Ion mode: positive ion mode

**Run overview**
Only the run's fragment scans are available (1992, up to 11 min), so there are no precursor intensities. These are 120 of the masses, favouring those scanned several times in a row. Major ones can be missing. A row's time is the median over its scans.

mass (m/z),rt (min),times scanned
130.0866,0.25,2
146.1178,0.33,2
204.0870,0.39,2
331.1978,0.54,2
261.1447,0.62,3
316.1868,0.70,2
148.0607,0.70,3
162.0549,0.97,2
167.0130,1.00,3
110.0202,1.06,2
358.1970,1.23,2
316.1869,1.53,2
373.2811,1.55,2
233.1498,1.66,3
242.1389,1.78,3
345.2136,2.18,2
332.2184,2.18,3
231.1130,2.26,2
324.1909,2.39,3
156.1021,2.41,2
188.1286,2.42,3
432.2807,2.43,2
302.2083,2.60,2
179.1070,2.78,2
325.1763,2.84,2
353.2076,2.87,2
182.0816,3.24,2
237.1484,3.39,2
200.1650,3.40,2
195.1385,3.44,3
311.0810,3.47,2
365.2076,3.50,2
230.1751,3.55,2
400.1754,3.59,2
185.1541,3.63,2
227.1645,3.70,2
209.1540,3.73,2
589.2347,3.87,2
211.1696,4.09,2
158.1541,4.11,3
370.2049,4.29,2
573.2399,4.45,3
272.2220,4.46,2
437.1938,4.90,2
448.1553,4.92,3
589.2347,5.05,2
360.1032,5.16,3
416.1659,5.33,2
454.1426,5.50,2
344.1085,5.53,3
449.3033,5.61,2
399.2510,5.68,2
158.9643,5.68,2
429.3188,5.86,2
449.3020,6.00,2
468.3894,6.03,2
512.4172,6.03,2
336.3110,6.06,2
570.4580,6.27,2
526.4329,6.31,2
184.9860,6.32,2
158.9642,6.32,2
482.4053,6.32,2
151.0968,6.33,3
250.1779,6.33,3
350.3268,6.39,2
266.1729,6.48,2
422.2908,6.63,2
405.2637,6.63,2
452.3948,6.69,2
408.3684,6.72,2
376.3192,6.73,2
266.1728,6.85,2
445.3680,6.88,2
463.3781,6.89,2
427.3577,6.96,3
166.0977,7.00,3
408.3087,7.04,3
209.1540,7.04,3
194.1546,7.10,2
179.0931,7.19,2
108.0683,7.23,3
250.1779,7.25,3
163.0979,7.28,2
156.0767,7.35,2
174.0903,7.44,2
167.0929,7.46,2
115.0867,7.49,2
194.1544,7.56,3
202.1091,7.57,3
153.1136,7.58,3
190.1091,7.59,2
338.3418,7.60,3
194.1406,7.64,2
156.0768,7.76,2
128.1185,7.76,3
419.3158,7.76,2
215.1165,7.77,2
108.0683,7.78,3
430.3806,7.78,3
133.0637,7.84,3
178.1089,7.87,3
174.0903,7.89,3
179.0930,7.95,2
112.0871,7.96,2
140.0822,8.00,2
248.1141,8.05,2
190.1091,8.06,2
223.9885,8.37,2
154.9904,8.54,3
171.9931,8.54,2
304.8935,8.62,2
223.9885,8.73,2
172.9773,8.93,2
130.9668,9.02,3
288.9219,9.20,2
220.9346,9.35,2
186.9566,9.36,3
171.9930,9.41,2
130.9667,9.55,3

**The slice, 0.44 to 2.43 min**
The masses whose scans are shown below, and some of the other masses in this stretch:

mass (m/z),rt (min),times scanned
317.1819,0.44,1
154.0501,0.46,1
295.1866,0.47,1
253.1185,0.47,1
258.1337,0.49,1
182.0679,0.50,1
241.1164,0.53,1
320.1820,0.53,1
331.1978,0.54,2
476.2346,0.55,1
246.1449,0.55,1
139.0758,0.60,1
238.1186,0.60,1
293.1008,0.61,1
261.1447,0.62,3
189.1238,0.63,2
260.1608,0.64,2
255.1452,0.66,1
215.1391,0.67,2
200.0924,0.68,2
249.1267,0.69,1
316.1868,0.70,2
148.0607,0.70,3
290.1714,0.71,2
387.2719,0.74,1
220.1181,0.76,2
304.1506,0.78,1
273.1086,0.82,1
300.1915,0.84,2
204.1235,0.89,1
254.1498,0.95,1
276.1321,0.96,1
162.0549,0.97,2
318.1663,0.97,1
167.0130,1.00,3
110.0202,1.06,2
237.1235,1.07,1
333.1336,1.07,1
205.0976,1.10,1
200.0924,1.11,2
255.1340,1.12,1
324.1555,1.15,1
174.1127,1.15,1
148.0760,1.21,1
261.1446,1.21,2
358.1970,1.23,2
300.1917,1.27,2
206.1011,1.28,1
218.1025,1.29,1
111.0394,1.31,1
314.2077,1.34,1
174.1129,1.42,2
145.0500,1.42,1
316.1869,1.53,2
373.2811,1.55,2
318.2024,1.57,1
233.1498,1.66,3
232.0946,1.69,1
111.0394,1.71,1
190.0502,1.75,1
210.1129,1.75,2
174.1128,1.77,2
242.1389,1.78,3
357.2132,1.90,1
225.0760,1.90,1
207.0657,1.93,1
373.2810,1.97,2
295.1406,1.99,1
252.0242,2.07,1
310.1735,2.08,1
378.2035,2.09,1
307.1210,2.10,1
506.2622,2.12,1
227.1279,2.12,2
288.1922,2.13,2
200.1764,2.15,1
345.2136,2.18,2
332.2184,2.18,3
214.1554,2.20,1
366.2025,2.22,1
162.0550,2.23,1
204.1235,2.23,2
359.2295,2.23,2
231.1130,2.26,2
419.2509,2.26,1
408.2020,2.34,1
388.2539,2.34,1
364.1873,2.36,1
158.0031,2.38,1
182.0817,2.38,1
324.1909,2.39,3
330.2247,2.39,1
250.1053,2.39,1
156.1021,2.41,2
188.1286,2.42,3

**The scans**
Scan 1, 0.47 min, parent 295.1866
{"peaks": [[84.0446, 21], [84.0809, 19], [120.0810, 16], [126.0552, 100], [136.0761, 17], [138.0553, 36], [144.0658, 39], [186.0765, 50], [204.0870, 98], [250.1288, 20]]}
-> C12H27N2O6+; most likely C12H23NO6 as [M+NH4]+. No structure assigned. Likely class: Organooxygen compounds.
Fragment ions: m/z 250.1288 C10H20NO6+ (loss of C2H7N); m/z 144.0658 C6H10NO3+; m/z 138.0553 C7H8NO2+; m/z 136.0761 C8H10NO+; m/z 126.0552 C6H8NO2+; m/z 120.0810 C8H10N+; m/z 84.0809 C5H10N+; m/z 84.0446 C4H6NO+
Possible structures for C12H23NO6 [M+NH4]+ (probability): CCC(C)OC1OC(CO)C(O)C(O)C1NC(C)=O: 0.09; CCCCOC1OC(CO)C(O)C(O)C1NC(C)=O: 0.09; tert-Butyl 2-acetamido-2-deoxy-b-glucopyranoside, CC(=O)NC1C(OC(C)(C)C)OC(CO)C(O)C1O: 0.09; other: 0.73

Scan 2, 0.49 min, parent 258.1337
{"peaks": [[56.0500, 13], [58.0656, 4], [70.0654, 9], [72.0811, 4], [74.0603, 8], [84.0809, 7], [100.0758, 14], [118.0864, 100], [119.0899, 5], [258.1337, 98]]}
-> C12H20NO5+; most likely C12H19NO5 as [M+H]+. No structure assigned. Likely class: Phenol ethers.
Fragment ions: m/z 258.1337 C12H20NO5+ (precursor); m/z 118.0864 C5H12NO2+; m/z 100.0758 C5H10NO+; m/z 84.0809 C5H10N+; m/z 74.0603 C3H8NO+; m/z 72.0811 C4H10N+; m/z 70.0654 C4H8N+; m/z 58.0656 C3H8N+; m/z 56.0500 C3H6N+

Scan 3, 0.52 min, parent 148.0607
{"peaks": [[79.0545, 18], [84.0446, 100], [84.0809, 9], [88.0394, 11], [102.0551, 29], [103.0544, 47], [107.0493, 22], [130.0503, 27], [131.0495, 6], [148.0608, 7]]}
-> The ion is C5H10NO4+. Likely class: Carboxylic acids and derivatives. Possibly formed in the source.
Fragment ions: m/z 148.0608 C5H10NO4+ (precursor); m/z 130.0503 C5H8NO3+ (loss of H2O); m/z 102.0551 C4H8NO2+ (loss of CH2O2); m/z 88.0394 C3H6NO2+ (loss of C2H4O2); m/z 84.0446 C4H6NO+ (loss of CH2O2 + H2O)

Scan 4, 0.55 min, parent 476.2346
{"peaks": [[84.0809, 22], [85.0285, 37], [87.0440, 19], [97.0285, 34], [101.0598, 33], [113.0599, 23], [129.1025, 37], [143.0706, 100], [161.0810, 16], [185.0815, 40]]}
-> Best ion formula, uncertain: C18H38NO13+.
Fragment ions: m/z 185.0815 C9H13O4+; m/z 161.0810 C7H13O4+; m/z 143.0706 C7H11O3+; m/z 113.0599 C6H9O2+; m/z 101.0598 C5H9O2+; m/z 97.0285 C5H5O2+; m/z 87.0440 C4H7O2+; m/z 85.0285 C4H5O2+

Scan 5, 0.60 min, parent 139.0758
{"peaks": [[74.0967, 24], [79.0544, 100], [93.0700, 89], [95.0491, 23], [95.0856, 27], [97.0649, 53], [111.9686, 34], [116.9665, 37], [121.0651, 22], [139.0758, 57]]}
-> Losses from the precursor: C2H2O to 97.0649, CO2 to 95.0856, CH2O2 to 93.0700, C2H4O2 to 79.0544. Small ions: 121.0651 C8H9O+, 97.0649 C6H9O+, 95.0856 C7H11+, 95.0491 C6H7O+, 93.0700 C7H9+, 79.0544 C6H7+, 74.0967 C4H12N+.

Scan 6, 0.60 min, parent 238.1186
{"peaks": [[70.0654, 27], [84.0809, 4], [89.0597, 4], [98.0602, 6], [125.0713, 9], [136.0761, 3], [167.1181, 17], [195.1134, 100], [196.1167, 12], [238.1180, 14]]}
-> The ion is C11H16N3O3+.
Fragment ions: m/z 238.1180 C11H16N3O3+ (precursor); m/z 195.1134 C10H15N2O2+ (loss of HNCO); m/z 167.1181 C9H15N2O+ (loss of C2HNO2); m/z 125.0713 C6H9N2O+; m/z 98.0602 C5H8NO+; m/z 70.0654 C4H8N+

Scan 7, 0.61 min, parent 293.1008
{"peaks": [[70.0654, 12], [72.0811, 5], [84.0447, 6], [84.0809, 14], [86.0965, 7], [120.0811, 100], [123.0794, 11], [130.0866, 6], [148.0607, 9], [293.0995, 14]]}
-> Small ions: 148.0607 C5H10NO4+, 130.0866 C6H12NO2+, 120.0811 C8H10N+, 86.0965 C5H12N+, 84.0809 C5H10N+, 84.0447 C4H6NO+, 72.0811 C4H10N+, 70.0654 C4H8N+. Possible markers: 120.0811 (phenylalanine immonium).

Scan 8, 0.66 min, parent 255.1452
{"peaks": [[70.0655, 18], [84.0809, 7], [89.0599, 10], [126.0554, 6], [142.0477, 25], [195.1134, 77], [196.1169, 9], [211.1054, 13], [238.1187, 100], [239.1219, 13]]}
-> The ion is C11H19N4O3+.
Fragment ions: m/z 238.1187 C11H16N3O3+ (loss of NH3); m/z 195.1134 C10H15N2O2+ (loss of CH4N2O); m/z 126.0554 C6H8NO2+; m/z 84.0809 C5H10N+; m/z 70.0655 C4H8N+

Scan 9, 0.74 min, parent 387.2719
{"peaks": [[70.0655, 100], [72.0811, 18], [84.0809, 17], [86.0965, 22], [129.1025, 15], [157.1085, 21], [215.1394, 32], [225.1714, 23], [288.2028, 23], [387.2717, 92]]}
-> C17H35N6O4+; most likely C17H34N6O4 as [M+H]+. No structure assigned.
Fragment ions: m/z 387.2717 C17H35N6O4+ (precursor); m/z 288.2028 C12H26N5O3+ (loss of C5H9NO); m/z 225.1714 C11H21N4O+; m/z 215.1394 C10H19N2O3+; m/z 157.1085 C6H13N4O+; m/z 129.1025 C6H13N2O+; m/z 86.0965 C5H12N+; m/z 84.0809 C5H10N+; m/z 72.0811 C4H10N+; m/z 70.0655 C4H8N+

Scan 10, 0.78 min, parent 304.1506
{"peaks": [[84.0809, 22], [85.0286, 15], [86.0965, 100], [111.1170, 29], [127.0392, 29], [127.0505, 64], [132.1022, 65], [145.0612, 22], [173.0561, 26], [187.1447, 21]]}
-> C12H22N3O6+; most likely C12H21N3O6 as [M+H]+. No structure assigned.
Fragment ions: m/z 187.1447 C9H19N2O2+; m/z 173.0561 C6H9N2O4+; m/z 145.0612 C5H9N2O3+; m/z 132.1022 C6H14NO2+; m/z 127.0505 C5H7N2O2+; m/z 127.0392 C6H7O3+; m/z 111.1170 C8H15+; m/z 86.0965 C5H12N+; m/z 85.0286 C4H5O2+; m/z 84.0809 C5H10N+
Possible structures for C12H21N3O6 [M+H]+ (probability): Gly-Asp-Ile, CCC(C)C(NC(=O)C(CC(=O)O)NC(=O)CN)C(=O)O: 0.14; Gly-Asp-Leu, CC(C)CC(NC(=O)C(CC(=O)O)NC(=O)CN)C(=O)O: 0.07; Asp-Gly-Leu, CC(C)CC(NC(=O)CNC(=O)C(N)CC(=O)O)C(=O)O: 0.04; other: 0.75

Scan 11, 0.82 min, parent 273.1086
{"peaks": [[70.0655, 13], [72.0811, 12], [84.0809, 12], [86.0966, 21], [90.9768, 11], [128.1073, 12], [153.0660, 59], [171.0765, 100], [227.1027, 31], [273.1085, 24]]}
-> C11H17N2O6+; most likely C11H16N2O6 as [M+H]+. No structure assigned.
Fragment ions: m/z 273.1085 C11H17N2O6+ (precursor); m/z 227.1027 C10H15N2O4+ (loss of CH2O2); m/z 171.0765 C7H11N2O3+; m/z 153.0660 C7H9N2O2+; m/z 128.1073 C7H14NO+; m/z 86.0966 C5H12N+; m/z 84.0809 C5H10N+; m/z 72.0811 C4H10N+; m/z 70.0655 C4H8N+

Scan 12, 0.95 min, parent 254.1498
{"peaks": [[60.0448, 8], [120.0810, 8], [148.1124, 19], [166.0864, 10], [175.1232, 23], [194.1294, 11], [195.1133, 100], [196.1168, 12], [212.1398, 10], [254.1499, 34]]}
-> The ion is C12H20N3O3+. Likely class: Carboxylic acids and derivatives.
Fragment ions: m/z 254.1499 C12H20N3O3+ (precursor); m/z 212.1398 C10H18N3O2+ (loss of C2H2O); m/z 195.1133 C10H15N2O2+ (loss of C2H5NO); m/z 194.1294 C10H16N3O+ (loss of C2H4O2); m/z 175.1232 C11H15N2+ (loss of CH5NO3); m/z 166.0864 C9H12NO2+ (loss of C3H8N2O); m/z 148.1124 C10H14N+; m/z 120.0810 C8H10N+; m/z 60.0448 C2H6NO+

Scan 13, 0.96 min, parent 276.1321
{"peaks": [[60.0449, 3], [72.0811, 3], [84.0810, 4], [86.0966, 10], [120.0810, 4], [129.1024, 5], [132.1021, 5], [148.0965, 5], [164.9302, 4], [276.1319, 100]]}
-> C12H19N3NaO3+; most likely C12H19N3O3 as [M+Na]+. No structure assigned. Likely class: Carboxylic acids and derivatives. This ion alone may not settle the call.
Fragment ions: m/z 276.1319 C12H19N3NaO3+ (precursor); m/z 148.0965 C6H14NO3+; m/z 132.1021 C6H14NO2+; m/z 129.1024 C6H13N2O+; m/z 120.0810 C8H10N+; m/z 86.0966 C5H12N+; m/z 84.0810 C5H10N+; m/z 72.0811 C4H10N+; m/z 60.0449 C2H6NO+

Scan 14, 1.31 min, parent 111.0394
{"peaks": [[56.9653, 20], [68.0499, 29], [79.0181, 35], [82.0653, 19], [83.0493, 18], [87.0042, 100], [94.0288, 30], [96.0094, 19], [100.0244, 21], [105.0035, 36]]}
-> Unknown.

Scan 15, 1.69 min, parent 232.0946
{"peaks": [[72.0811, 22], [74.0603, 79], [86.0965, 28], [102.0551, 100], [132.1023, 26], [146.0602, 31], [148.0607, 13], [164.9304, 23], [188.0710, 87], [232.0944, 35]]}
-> Likely Tyrosine ethyl ester, CCOC(=O)C(N)Cc1ccc(O)cc1 (C11H15NO3, [M+Na]+). Likely class: Carboxylic acids and derivatives. This ion alone may not settle the call.
Fragment ions: m/z 232.0944 C11H15NNaO3+ (precursor); m/z 146.0602 C9H8NO+; m/z 102.0551 C4H8NO2+ (*C(N)C(=O)OCC); m/z 86.0965 C5H12N+; m/z 74.0603 C3H8NO+; m/z 72.0811 C4H10N+

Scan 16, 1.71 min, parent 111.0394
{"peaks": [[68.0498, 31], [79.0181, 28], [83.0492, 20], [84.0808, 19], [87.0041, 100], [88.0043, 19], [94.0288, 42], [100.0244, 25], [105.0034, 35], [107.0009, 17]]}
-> No confident match or formula.

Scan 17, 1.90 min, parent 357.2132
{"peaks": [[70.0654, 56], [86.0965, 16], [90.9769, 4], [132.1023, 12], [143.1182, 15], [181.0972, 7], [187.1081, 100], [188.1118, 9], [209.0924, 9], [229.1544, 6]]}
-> C16H29N4O5+; most likely C16H28N4O5 as [M+H]+. No structure assigned. Likely class: Polypeptides.
Fragment ions: m/z 229.1544 C11H21N2O3+; m/z 209.0924 C10H13N2O3+; m/z 187.1081 C8H15N2O3+; m/z 181.0972 C9H13N2O2+; m/z 143.1182 C7H15N2O+; m/z 132.1023 C6H14NO2+; m/z 86.0965 C5H12N+; m/z 70.0654 C4H8N+

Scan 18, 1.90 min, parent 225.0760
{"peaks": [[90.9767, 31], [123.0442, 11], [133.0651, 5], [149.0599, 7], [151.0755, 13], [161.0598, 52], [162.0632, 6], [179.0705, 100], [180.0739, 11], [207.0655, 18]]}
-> C11H13O5+; most likely C11H12O5 as [M+H]+. No structure assigned.
Fragment ions: m/z 207.0655 C11H11O4+ (loss of H2O); m/z 179.0705 C10H11O3+ (loss of CH2O2); m/z 161.0598 C10H9O2+ (loss of CH2O2 + H2O); m/z 151.0755 C9H11O2+ (loss of C2H2O3); m/z 149.0599 C9H9O2+ (loss of C2H4O3); m/z 133.0651 C9H9O+ (loss of C2H4O4); m/z 123.0442 C7H7O2+

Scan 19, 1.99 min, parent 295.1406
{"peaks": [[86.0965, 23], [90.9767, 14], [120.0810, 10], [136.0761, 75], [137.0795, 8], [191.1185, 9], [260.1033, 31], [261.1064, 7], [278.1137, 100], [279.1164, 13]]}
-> C13H19N4O4+ fits the precursor's mass; [M+H]+ of C13H18N4O4. Structure not assigned.
Fragment ions: m/z 278.1137 C13H16N3O4+ (loss of NH3); m/z 260.1033 C13H14N3O3+ (loss of H2O + NH3); m/z 191.1185 C11H15N2O+; m/z 136.0761 C8H10NO+; m/z 120.0810 C8H10N+; m/z 86.0965 C5H12N+

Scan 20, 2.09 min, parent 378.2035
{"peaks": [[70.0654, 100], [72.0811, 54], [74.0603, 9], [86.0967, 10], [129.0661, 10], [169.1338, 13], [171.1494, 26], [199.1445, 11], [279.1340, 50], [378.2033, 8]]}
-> C19H28N3O5+; most likely C19H27N3O5 as [M+H]+. No structure assigned.
Fragment ions: m/z 378.2033 C19H28N3O5+ (precursor); m/z 279.1340 C14H19N2O4+ (loss of C5H9NO); m/z 199.1445 C10H19N2O2+; m/z 171.1494 C9H19N2O+; m/z 169.1338 C9H17N2O+; m/z 129.0661 C5H9N2O2+; m/z 86.0967 C5H12N+; m/z 74.0603 C3H8NO+; m/z 72.0811 C4H10N+; m/z 70.0654 C4H8N+

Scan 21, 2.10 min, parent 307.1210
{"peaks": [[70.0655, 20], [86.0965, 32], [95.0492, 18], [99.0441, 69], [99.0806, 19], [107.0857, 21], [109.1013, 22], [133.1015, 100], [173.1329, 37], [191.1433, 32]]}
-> Small ions: 173.1329 C13H17+, 133.1015 C10H13+, 109.1013 C8H13+, 107.0857 C8H11+, 99.0806 C6H11O+, 99.0441 C5H7O2+, 95.0492 C6H7O+, 86.0965 C5H12N+, 70.0655 C4H8N+. Possible markers: 86.0965 (leucine or isoleucine immonium), 70.0655 (proline immonium).

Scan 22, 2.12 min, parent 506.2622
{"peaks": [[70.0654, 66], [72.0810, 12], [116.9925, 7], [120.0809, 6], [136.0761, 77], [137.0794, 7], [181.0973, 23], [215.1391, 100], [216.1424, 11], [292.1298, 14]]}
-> C24H36N5O7+; most likely C24H35N5O7 as [M+H]+. No structure assigned.
Fragment ions: m/z 292.1298 C14H18N3O4+; m/z 215.1391 C10H19N2O3+; m/z 181.0973 C9H13N2O2+; m/z 136.0761 C8H10NO+; m/z 120.0809 C8H10N+; m/z 116.9925 C2HN2O4+; m/z 72.0810 C4H10N+; m/z 70.0654 C4H8N+
Possible structures for C24H35N5O7 [M+H]+ (probability): CC(C)C(NC(=O)C1CCCN1C(=O)C(CCC(N)=O)NC(=O)C(N)Cc1ccc(O)cc1)C(=O)O (in silico): 0.20; CC(C)C(NC(=O)C(CCC(N)=O)NC(=O)C(N)Cc1ccc(O)cc1)C(=O)N1CCCC1C(=O)O: 0.04; other: 0.76

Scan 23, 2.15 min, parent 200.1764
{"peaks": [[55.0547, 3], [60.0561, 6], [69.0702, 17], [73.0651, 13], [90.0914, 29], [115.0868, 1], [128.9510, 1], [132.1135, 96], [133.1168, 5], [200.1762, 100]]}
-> C10H22N3O+; most likely C10H21N3O as [M+H]+. No structure assigned. Likely class: Organonitrogen compounds.
Fragment ions: m/z 200.1762 C10H22N3O+ (precursor); m/z 132.1135 C5H14N3O+ (loss of C5H8); m/z 90.0914 C4H12NO+; m/z 73.0651 C4H9O+; m/z 69.0702 C5H9+
Possible structures for C10H21N3O [M+H]+ (probability): CC(C)=CCNC(=N)NCCCCO (in silico): 0.13; CC(C)=CCN(CCCCO)C(=N)N (in silico): 0.03; other: 0.84

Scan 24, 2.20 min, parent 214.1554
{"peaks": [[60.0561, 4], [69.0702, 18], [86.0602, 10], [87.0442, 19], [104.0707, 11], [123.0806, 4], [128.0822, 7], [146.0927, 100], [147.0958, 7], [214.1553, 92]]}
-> C10H20N3O2+; most likely C10H19N3O2 as [M+H]+. No structure assigned.
Fragment ions: m/z 214.1553 C10H20N3O2+ (precursor); m/z 146.0927 C5H12N3O2+ (loss of C5H8); m/z 128.0822 C5H10N3O+ (loss of C5H10O); m/z 123.0806 C8H11O+ (loss of C2H9N3O); m/z 104.0707 C4H10NO2+; m/z 87.0442 C4H7O2+; m/z 86.0602 C4H8NO+; m/z 69.0702 C5H9+
Possible structures for C10H19N3O2 [M+H]+ (probability): CC(C)=CCNC(N)=NCCCC(=O)O: 0.21; N-(3-carboxypropyl)-N-(3-methyl-2-butenyl) guanidine, CC(C)=CCN(CCCC(=O)O)C(=N)N: 0.10; CC(C)=CCOC(=O)CCCN=C(N)N (in silico): 0.06; other: 0.63

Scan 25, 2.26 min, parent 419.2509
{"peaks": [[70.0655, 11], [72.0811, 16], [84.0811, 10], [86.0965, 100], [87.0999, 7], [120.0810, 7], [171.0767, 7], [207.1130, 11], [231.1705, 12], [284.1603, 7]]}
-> C18H35N4O7+; most likely C18H34N4O7 as [M+H]+. No structure assigned.
Fragment ions: m/z 284.1603 C13H22N3O4+; m/z 231.1705 C11H23N2O3+; m/z 207.1130 C11H15N2O2+; m/z 171.0767 C7H11N2O3+; m/z 120.0810 C8H10N+; m/z 86.0965 C5H12N+; m/z 84.0811 C5H10N+; m/z 72.0811 C4H10N+; m/z 70.0655 C4H8N+
Possible structures for C18H34N4O7 [M+H]+ (probability): CC(C)CC(NC(=O)C(CO)NC(=O)C(N)C(C)O)C(=O)NC(C(=O)O)C(C)C (in silico): 0.06; CCC(C)C(NC(=O)C(CO)NC(=O)C(N)C(C)O)C(=O)NC(C(=O)O)C(C)C (in silico): 0.05; other: 0.89

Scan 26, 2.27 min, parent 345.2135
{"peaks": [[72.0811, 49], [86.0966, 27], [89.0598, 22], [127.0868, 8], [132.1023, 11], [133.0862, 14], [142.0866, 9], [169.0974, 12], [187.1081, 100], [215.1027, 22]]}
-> C15H29N4O5+; most likely C15H28N4O5 as [M+H]+. No structure assigned.
Fragment ions: m/z 215.1027 C9H15N2O4+; m/z 187.1081 C8H15N2O3+; m/z 169.0974 C8H13N2O2+; m/z 142.0866 C7H12NO2+; m/z 133.0862 C6H13O3+; m/z 132.1023 C6H14NO2+; m/z 127.0868 C6H11N2O+; m/z 89.0598 C4H9O2+; m/z 86.0966 C5H12N+; m/z 72.0811 C4H10N+
Possible structures for C15H28N4O5 [M+H]+ (probability): Val-Asn-Ile, CCC(C)C(NC(=O)C(CC(N)=O)NC(=O)C(N)C(C)C)C(=O)O: 0.19; Val-Asn-Leu, CC(C)CC(NC(=O)C(CC(N)=O)NC(=O)C(N)C(C)C)C(=O)O: 0.05; other: 0.76

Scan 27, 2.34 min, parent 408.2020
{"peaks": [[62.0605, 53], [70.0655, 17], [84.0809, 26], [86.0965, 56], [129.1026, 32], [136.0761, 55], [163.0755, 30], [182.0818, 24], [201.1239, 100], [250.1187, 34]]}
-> C21H30NO7+; most likely C21H29NO7 as [M+H]+. No structure assigned.
Fragment ions: m/z 182.0818 C9H12NO3+; m/z 163.0755 C10H11O2+; m/z 136.0761 C8H10NO+; m/z 86.0965 C5H12N+; m/z 84.0809 C5H10N+; m/z 70.0655 C4H8N+; m/z 62.0605 C2H8NO+

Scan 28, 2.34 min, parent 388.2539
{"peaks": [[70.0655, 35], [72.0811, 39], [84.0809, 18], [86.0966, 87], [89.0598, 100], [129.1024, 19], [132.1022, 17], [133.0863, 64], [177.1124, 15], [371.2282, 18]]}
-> The ion is C16H38NO9+. Likely class: Organooxygen compounds. A better scan would help confirm this.
Fragment ions: m/z 371.2282 C16H35O9+ (loss of NH3); m/z 177.1124 C8H17O4+; m/z 133.0863 C6H13O3+; m/z 89.0598 C4H9O2+

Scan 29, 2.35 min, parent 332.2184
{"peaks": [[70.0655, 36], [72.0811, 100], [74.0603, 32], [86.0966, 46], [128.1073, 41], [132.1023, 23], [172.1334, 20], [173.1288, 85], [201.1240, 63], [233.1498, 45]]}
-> C15H30N3O5+; most likely C15H29N3O5 as [M+H]+. No structure assigned.
Fragment ions: m/z 233.1498 C10H21N2O4+ (loss of C5H9NO); m/z 201.1240 C9H17N2O3+; m/z 173.1288 C8H17N2O2+; m/z 172.1334 C9H18NO2+; m/z 132.1023 C6H14NO2+; m/z 128.1073 C7H14NO+; m/z 86.0966 C5H12N+; m/z 74.0603 C3H8NO+; m/z 72.0811 C4H10N+; m/z 70.0655 C4H8N+
Possible structures for C15H29N3O5 [M+H]+ (probability): Leu-Thr-Val, CC(C)CC(N)C(=O)NC(C(=O)NC(C(=O)O)C(C)C)C(C)O: 0.07; Val-Thr-Leu, CC(C)CC(NC(=O)C(NC(=O)C(N)C(C)C)C(C)O)C(=O)O: 0.07; other: 0.86

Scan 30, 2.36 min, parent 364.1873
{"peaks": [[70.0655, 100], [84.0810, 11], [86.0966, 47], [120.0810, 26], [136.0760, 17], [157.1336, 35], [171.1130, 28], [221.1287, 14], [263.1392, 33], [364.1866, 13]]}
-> [M+H]+ of C18H25N3O5; probably Thr-Pro-Phe, CC(O)C(N)C(=O)N1CCCC1C(=O)NC(Cc1ccccc1)C(=O)O or a near isomer. Likely class: Polypeptides.
Fragment ions: m/z 364.1866 C18H26N3O5+ (precursor); m/z 263.1392 C14H19N2O3+; m/z 221.1287 C12H17N2O2+; m/z 171.1130 C8H15N2O2+; m/z 157.1336 C8H17N2O+; m/z 136.0760 C8H10NO+; m/z 120.0810 C8H10N+; m/z 86.0966 C5H12N+; m/z 84.0810 C5H10N+; m/z 70.0655 C4H8N+

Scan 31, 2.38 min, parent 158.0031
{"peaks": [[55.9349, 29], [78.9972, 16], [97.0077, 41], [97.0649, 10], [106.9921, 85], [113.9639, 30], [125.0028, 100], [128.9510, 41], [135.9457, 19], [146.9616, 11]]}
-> Probably not a sample metabolite as such: iron adduct ion, FeC5H10O2+. A better scan would help confirm this.

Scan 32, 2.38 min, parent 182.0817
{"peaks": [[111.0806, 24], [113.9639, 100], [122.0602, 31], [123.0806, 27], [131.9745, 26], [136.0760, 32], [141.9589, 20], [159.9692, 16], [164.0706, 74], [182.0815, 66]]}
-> Best ion formula, uncertain: C9H12NO3+.
Fragment ions: m/z 182.0815 C9H12NO3+ (precursor); m/z 164.0706 C9H10NO2+ (loss of H2O); m/z 136.0760 C8H10NO+ (loss of CH2O2); m/z 123.0806 C8H11O+ (loss of CHNO2); m/z 122.0602 C7H8NO+ (loss of C2H4O2); m/z 111.0806 C7H11O+ (loss of C2HNO2)

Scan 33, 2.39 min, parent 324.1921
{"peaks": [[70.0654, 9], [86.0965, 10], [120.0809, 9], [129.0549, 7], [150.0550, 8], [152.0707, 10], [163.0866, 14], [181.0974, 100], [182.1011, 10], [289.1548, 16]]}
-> The ion is C16H26N3O4+.
Fragment ions: m/z 289.1548 C16H21N2O3+ (loss of H2O + NH3); m/z 181.0974 C9H13N2O2+; m/z 163.0866 C9H11N2O+; m/z 152.0707 C8H10NO2+; m/z 150.0550 C8H8NO2+; m/z 129.0549 C6H9O3+; m/z 120.0809 C8H10N+; m/z 86.0965 C5H12N+; m/z 70.0654 C4H8N+

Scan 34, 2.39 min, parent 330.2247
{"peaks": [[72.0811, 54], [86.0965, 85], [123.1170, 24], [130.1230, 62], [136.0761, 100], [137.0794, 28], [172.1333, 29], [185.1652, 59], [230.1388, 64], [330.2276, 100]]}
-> Small ions: 130.1230 C7H16NO+, 123.1170 C9H15+, 86.0965 C5H12N+, 72.0811 C4H10N+. Possible markers: 86.0965 (leucine or isoleucine immonium).

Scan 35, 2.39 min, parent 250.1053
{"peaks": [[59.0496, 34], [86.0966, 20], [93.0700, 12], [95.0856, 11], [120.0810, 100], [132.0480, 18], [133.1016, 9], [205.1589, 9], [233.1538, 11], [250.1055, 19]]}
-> C11H17NNaO4+; most likely C11H17NO4 as [M+Na]+. No structure assigned. This ion alone may not settle the call.
Fragment ions: m/z 250.1055 C11H17NNaO4+ (precursor); m/z 133.1016 C10H13+; m/z 120.0810 C8H10N+; m/z 95.0856 C7H11+; m/z 93.0700 C7H9+; m/z 86.0966 C5H12N+; m/z 59.0496 C3H7O+

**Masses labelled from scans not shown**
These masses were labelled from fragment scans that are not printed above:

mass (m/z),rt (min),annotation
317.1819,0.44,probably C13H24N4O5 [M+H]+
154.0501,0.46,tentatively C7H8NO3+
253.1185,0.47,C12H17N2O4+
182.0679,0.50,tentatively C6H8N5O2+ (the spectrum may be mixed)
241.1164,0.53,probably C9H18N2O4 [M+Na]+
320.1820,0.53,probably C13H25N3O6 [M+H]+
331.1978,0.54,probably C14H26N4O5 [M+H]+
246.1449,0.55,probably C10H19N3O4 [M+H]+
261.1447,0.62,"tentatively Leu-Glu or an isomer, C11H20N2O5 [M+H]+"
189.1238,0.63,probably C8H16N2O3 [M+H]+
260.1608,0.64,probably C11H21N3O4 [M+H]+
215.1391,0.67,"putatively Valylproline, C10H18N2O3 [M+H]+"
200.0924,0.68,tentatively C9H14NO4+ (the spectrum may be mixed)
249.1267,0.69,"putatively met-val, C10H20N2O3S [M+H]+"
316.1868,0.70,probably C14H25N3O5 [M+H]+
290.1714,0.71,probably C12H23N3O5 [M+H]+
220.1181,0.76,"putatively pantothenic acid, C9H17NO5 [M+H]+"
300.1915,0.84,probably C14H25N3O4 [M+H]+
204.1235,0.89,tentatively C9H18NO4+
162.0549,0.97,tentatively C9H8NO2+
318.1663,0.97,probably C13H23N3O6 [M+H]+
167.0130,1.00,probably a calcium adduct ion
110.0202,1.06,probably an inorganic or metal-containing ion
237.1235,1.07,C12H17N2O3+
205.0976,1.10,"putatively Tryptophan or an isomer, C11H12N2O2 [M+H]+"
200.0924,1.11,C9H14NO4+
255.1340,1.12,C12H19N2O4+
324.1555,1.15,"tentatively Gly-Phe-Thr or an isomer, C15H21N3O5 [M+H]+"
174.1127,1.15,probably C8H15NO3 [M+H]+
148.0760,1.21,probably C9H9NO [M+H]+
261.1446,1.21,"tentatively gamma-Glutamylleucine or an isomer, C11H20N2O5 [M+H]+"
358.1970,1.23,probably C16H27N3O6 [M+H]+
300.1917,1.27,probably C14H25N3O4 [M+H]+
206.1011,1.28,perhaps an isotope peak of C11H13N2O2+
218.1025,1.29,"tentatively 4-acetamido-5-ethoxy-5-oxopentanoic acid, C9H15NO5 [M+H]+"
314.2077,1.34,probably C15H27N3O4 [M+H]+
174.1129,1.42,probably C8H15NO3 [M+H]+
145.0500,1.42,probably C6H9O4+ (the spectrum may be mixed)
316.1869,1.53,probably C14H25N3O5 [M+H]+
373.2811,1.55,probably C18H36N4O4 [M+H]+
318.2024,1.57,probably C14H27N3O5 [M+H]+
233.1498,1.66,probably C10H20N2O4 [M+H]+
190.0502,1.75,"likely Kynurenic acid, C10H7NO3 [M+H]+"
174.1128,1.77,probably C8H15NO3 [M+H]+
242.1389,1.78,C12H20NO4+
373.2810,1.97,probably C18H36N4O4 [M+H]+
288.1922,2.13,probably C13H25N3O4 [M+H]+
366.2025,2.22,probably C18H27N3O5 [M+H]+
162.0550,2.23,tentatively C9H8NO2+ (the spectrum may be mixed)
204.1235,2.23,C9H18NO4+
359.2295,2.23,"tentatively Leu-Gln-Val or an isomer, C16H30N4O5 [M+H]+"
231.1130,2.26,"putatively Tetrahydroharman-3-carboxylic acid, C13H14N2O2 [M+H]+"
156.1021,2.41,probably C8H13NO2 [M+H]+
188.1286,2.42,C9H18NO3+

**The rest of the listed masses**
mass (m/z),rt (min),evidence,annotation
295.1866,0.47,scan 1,probably C12H23NO6 [M+NH4]+
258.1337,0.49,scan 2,probably C12H19NO5 [M+H]+
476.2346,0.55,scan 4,tentatively C18H38NO13+
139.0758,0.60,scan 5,not assigned
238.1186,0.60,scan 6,C11H16N3O3+
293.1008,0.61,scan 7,not assigned
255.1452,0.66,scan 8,C11H19N4O3+
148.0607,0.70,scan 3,C5H10NO4+
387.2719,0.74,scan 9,probably C17H34N6O4 [M+H]+
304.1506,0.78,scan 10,probably C12H21N3O6 [M+H]+
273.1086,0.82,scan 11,probably C11H16N2O6 [M+H]+
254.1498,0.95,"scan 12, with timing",probably [M+H]+ of the molecule that gives 276.1321 (C12H19N3O3)
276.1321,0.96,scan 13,probably C12H19N3O3 [M+Na]+
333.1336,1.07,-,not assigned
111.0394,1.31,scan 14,not assigned
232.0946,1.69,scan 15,"likely Tyrosine ethyl ester, C11H15NO3 [M+Na]+"
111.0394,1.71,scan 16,not assigned
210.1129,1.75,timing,probably [M+H]+ of the molecule that gives 232.0946 (likely Tyrosine ethyl ester)
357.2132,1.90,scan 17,probably C16H28N4O5 [M+H]+
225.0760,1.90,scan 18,probably C11H12O5 [M+H]+
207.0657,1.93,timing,probably [M+H-H2O]+ of the molecule that gives 225.0760 (C11H12O5)
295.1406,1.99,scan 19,probably C13H18N4O4 [M+H]+
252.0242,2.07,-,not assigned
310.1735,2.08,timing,probably [M+Na]+ of the molecule that gives 288.1922 (C13H25N3O4)
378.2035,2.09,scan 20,probably C19H27N3O5 [M+H]+
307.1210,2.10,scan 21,not assigned
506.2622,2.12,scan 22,probably C24H35N5O7 [M+H]+
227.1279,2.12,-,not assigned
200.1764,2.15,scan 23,probably C10H21N3O [M+H]+
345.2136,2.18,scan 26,probably C15H28N4O5 [M+H]+
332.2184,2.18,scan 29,probably C15H29N3O5 [M+H]+
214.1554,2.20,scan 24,probably C10H19N3O2 [M+H]+
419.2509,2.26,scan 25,probably C18H34N4O7 [M+H]+
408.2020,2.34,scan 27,probably C21H29NO7 [M+H]+
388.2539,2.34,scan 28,probably C16H38NO9+
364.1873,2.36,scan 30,"likely Thr-Pro-Phe or an isomer, C18H25N3O5 [M+H]+"
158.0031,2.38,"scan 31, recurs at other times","probably an iron adduct ion (perhaps background, or a peak's tail)"
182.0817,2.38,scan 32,tentatively C9H12NO3+
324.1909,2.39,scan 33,C16H26N3O4+
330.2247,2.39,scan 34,not assigned
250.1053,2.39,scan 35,probably C11H17NO4 [M+Na]+

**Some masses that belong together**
- At 0.96 min, 2 masses probably come from one molecule, C12H19N3O3: 276.1321 [M+Na]+ and 254.1498 [M+H]+.
- At 1.69 min, 2 masses probably come from one molecule, likely Tyrosine ethyl ester (C11H15NO3): 232.0946 [M+Na]+ and 210.1129 [M+H]+.
- At 1.90 min, 2 masses probably come from one molecule, C11H12O5: 225.0760 [M+H]+ and 207.0657 [M+H-H2O]+.
- At 2.13 min, 2 masses probably come from one molecule, C13H25N3O4: 288.1922 [M+H]+ and 310.1735 [M+Na]+.